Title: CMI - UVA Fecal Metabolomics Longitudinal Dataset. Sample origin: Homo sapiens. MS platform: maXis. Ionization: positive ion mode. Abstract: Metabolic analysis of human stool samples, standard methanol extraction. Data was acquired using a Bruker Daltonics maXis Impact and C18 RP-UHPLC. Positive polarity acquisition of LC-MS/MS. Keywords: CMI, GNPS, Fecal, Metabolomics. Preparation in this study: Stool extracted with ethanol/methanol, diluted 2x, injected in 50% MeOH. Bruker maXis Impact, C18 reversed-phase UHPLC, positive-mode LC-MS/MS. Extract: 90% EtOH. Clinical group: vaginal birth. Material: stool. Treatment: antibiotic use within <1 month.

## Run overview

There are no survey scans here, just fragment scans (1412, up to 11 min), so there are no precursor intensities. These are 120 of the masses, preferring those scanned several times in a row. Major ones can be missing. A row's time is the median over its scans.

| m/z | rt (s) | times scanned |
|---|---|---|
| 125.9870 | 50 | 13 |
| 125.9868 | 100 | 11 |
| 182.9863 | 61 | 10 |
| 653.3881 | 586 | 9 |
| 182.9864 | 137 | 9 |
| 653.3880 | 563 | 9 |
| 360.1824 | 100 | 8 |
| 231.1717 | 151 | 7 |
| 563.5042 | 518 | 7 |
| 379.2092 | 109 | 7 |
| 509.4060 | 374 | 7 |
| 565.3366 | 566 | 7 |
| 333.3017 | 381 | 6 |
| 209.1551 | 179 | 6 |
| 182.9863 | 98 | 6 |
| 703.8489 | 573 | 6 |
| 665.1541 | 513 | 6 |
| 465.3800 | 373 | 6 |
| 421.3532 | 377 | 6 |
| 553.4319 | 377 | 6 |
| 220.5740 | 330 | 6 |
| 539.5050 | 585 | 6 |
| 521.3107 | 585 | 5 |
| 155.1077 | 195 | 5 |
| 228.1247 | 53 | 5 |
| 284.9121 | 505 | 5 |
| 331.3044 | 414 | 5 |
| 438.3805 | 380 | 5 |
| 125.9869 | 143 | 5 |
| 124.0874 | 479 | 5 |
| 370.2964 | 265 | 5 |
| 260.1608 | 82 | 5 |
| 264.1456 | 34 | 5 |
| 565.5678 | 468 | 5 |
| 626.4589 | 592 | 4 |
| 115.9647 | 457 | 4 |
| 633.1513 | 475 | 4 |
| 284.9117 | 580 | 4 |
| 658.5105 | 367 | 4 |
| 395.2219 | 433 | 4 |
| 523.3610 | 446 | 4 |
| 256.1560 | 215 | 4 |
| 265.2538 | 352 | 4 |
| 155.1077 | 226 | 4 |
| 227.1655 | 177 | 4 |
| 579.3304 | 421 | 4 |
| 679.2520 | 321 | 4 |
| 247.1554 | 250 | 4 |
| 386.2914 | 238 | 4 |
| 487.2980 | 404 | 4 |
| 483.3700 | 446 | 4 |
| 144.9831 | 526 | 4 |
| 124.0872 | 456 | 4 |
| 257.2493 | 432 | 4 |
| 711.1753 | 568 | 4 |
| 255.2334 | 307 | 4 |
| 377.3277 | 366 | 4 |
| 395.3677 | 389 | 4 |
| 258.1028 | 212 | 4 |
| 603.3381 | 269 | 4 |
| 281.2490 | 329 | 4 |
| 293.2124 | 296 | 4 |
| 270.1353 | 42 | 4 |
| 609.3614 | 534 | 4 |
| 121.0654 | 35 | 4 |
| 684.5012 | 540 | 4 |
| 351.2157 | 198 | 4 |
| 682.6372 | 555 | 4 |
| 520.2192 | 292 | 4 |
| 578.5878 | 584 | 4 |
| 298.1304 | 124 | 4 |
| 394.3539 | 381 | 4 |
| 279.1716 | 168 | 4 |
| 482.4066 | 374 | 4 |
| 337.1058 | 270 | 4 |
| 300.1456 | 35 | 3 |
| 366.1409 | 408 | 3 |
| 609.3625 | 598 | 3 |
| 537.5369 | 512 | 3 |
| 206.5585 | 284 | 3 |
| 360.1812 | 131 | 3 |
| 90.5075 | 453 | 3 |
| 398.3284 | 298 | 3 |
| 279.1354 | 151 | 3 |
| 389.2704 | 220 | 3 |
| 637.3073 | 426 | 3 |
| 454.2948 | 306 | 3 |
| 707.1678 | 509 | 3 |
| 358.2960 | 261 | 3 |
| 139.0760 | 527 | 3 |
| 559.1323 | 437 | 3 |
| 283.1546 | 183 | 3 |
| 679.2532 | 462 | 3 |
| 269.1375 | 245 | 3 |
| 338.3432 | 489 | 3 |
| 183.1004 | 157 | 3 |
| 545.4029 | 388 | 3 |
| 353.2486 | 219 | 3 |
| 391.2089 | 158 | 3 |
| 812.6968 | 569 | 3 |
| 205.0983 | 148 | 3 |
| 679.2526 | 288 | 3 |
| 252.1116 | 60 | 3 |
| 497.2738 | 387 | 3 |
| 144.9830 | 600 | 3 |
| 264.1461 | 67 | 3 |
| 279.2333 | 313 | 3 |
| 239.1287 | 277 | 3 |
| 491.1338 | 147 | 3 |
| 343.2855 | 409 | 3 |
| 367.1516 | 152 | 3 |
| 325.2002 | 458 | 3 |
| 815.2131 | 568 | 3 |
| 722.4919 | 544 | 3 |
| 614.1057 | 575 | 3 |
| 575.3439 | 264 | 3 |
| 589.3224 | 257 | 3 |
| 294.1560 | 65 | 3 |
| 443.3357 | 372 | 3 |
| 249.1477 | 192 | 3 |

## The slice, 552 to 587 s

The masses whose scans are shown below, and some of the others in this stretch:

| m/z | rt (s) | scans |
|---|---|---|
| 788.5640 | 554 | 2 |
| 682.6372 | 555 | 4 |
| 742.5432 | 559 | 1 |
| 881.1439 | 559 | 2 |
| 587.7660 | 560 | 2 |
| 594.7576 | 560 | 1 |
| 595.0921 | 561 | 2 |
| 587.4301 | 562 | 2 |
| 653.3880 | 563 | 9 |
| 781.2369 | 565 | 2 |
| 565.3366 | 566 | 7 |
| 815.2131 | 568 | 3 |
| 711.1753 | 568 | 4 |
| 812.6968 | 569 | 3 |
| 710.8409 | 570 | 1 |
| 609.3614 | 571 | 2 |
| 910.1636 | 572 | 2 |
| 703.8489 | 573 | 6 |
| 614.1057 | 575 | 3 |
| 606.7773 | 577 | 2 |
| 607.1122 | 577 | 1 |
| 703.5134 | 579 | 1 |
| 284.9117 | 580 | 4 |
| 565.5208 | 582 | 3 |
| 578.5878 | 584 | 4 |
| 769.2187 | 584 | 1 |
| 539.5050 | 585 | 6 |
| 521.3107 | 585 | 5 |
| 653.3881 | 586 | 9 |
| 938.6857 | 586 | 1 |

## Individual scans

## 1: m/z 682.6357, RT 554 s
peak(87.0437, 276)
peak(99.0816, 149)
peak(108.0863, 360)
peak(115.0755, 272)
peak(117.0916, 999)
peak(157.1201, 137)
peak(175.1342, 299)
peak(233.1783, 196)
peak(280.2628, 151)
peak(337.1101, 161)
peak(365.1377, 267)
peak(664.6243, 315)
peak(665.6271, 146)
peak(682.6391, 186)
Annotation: Best ion formula, uncertain: C42H84NO5+.
Peaks:
87.0437 C4H7O2+
99.0816 C6H11O+
115.0755 C6H11O2+
117.0916 C6H13O2+
175.1342 C9H19O3+
233.1783 C15H23NO+•
664.6243 C42H82NO4+ (loss of H2O)
682.6391 C42H84NO5+ precursor
Chance of each structure for C42H83NO5 [M+H]+:
CCCCCCCCCCCCC(O)C=CC(O)C(N)COC(=O)CCCCCCCCCCCCCCCCCCCCCCCO (4%)
something else (96%)

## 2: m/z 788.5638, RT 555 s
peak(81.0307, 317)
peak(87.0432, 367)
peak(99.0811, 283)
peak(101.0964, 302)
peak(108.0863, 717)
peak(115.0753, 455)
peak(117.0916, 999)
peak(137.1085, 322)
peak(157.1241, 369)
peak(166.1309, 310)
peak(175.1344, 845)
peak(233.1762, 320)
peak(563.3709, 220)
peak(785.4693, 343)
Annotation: By mass alone: 137.1085 C8H13N2+, 99.0811 C6H11O+. Formula: undetermined. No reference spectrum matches.

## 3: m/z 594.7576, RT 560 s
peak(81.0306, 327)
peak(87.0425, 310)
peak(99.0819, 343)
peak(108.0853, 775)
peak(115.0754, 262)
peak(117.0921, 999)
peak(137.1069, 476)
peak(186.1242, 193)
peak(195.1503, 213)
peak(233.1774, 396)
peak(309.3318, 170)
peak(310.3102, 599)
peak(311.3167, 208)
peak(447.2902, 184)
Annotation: By mass alone: 117.0921 C6H13O2+. Formula: undetermined. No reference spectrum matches.

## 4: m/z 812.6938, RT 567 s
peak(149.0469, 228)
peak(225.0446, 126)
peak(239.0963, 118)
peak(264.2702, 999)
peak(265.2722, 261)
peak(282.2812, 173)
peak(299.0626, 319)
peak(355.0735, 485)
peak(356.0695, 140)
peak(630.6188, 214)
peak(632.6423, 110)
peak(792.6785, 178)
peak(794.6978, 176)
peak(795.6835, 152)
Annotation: Likely siloxane background ion.

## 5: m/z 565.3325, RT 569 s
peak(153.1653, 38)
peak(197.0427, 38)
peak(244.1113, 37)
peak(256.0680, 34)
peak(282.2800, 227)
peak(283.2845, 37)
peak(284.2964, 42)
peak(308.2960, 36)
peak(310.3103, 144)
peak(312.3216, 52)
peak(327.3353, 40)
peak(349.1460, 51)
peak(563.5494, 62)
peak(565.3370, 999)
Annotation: By mass alone: 153.1653 C11H21+. Formula: undetermined. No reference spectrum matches.

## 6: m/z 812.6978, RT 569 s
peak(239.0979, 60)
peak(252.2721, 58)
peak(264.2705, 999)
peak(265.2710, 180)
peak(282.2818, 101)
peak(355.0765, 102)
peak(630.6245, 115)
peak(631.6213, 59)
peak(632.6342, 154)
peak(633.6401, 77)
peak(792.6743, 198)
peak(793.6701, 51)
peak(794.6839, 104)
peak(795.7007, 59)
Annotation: hexosylceramide; HexCer 18:1;O2/24:0; C48H93NO8; [M+H]+. Double-bond positions are not determined.
Peaks:
264.2705 C18H34N+
282.2818 C18H36NO+
630.6245 C42H80NO2+
631.6213 C46H79+
632.6342 C42H82NO2+

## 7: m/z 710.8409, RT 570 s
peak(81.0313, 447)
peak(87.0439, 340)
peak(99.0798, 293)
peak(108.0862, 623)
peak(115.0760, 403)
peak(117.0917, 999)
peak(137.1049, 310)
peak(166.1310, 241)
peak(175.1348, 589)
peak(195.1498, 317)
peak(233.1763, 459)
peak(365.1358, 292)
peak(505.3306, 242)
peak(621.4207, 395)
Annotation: By mass alone: 117.0917 C6H13O2+, 115.0760 C6H11O2+, 87.0439 C4H7O2+. Formula: undetermined. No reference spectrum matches.

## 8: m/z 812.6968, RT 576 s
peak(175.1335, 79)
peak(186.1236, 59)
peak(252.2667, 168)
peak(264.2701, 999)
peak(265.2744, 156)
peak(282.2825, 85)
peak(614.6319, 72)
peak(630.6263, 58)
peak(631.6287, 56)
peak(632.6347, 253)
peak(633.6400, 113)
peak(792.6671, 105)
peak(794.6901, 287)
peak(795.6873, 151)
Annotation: Level 3: HexCer 18:1;O2/24:0 | C48H93NO8 | [M+H]+. Double-bond positions are not determined.
Peaks:
175.1335 C9H19O3+
264.2701 C18H34N+
632.6347 C42H82NO2+
794.6901 C48H92NO7+ (loss of H2O)

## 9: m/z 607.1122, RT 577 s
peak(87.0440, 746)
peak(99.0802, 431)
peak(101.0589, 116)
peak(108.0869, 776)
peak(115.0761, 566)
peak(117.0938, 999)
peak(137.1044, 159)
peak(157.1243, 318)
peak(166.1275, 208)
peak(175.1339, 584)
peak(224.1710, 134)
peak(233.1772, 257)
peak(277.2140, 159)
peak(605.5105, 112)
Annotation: By mass alone: 115.0761 C6H11O2+, 87.0440 C4H7O2+. Formula: undetermined. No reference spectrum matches.

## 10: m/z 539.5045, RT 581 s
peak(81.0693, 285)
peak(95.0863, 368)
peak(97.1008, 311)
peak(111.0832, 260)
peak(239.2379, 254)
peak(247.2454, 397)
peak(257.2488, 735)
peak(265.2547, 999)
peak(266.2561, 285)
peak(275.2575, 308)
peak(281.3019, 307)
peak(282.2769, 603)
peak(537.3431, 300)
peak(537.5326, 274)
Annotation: Ion formula C34H67O4+; adduct and structure open. Class: Fatty Acyls.
Peaks:
81.0693 C6H9+
95.0863 C7H11+
97.1008 C7H13+
239.2379 C16H31O+
257.2488 C16H33O2+
265.2547 C18H33O+

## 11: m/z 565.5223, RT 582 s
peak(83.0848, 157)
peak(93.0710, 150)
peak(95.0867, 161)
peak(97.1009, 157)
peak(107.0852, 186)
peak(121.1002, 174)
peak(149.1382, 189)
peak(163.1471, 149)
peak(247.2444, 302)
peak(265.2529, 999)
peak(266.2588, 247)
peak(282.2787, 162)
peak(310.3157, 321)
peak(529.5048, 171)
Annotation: Ion formula C36H69O4+; adduct and structure open. Class: Fatty Acyls.
Peaks:
93.0710 C7H9+
95.0867 C7H11+
97.1009 C7H13+
107.0852 C8H11+
247.2444 C18H31+
265.2529 C18H33O+

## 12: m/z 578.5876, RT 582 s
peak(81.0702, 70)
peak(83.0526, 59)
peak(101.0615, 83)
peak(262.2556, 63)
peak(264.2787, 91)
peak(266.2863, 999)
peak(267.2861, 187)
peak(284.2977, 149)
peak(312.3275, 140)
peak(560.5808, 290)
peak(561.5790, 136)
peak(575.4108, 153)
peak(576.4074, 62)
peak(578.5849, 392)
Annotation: Ion formula C38H76NO2+; adduct and structure open.
Peaks:
81.0702 C6H9+
262.2556 C18H32N+
266.2863 C18H36N+
312.3275 C20H42NO+
560.5808 C38H74NO+ (loss of H2O)
578.5849 C38H76NO2+ precursor
Chance of each structure for C38H75NO2 [M+H]+:
N-[(E,2R)-1-hydroxyoctadec-4-en-2-yl]icosanamide, CCCCCCCCCCCCCC=CCC(CO)NC(=O)CCCCCCCCCCCCCCCCCCC (14%)
something else (86%)

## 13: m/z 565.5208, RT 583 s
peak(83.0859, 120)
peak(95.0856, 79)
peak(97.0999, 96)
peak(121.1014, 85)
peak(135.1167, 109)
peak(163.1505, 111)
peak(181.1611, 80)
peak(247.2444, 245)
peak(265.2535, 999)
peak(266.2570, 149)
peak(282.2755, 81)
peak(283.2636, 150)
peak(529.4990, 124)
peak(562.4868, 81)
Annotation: Ion formula C36H69O4+; adduct and structure open.
Peaks:
83.0859 C6H11+
95.0856 C7H11+
121.1014 C9H13+
135.1167 C10H15+
247.2444 C18H31+
265.2535 C18H33O+
283.2636 C18H35O2+
529.4990 C36H65O2+ (loss of 2 H2O)

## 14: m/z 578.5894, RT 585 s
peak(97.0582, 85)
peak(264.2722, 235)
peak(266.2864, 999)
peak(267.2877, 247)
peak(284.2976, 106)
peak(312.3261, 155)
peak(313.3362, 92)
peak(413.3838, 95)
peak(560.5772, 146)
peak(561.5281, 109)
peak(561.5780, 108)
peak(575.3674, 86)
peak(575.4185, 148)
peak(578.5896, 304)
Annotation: Ion formula C38H76NO2+; adduct and structure open.
Peaks:
266.2864 C18H36N+
284.2976 C18H38NO+
312.3261 C20H42NO+
560.5772 C38H74NO+ (loss of H2O)
578.5896 C38H76NO2+ precursor

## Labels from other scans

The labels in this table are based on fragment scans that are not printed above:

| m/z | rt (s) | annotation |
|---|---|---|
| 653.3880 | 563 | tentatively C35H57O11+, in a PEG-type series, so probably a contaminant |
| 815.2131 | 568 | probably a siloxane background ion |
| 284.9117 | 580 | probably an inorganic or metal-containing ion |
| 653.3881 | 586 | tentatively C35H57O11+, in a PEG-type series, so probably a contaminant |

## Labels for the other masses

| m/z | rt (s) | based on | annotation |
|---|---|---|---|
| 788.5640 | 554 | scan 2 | no label |
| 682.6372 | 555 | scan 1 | tentatively C42H84NO5+ |
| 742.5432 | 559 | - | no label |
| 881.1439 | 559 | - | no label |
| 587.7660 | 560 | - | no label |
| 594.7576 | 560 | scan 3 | no label |
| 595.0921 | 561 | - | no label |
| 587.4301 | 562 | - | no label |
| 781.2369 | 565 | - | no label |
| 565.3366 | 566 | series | likely a PEG-type polymer or detergent, one of a series 44.026 Da apart in neutral mass |
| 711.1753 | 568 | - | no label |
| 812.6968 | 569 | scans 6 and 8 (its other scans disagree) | HexCer 18:1;O2/24:0, C48H93NO8 [M+H]+ |
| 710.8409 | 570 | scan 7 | no label |
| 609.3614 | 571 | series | likely a PEG-type polymer or detergent, one of a series 44.026 Da apart in neutral mass |
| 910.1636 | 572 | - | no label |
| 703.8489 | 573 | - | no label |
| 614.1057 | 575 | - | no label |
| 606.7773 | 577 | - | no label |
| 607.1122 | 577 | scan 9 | no label |
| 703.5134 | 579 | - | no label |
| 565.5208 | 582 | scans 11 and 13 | C36H69O4+ |
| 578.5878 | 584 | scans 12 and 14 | C38H76NO2+ |
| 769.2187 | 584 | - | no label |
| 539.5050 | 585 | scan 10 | C34H67O4+ |
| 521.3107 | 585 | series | likely a PEG-type polymer or detergent, one of a series 44.026 Da apart in neutral mass |
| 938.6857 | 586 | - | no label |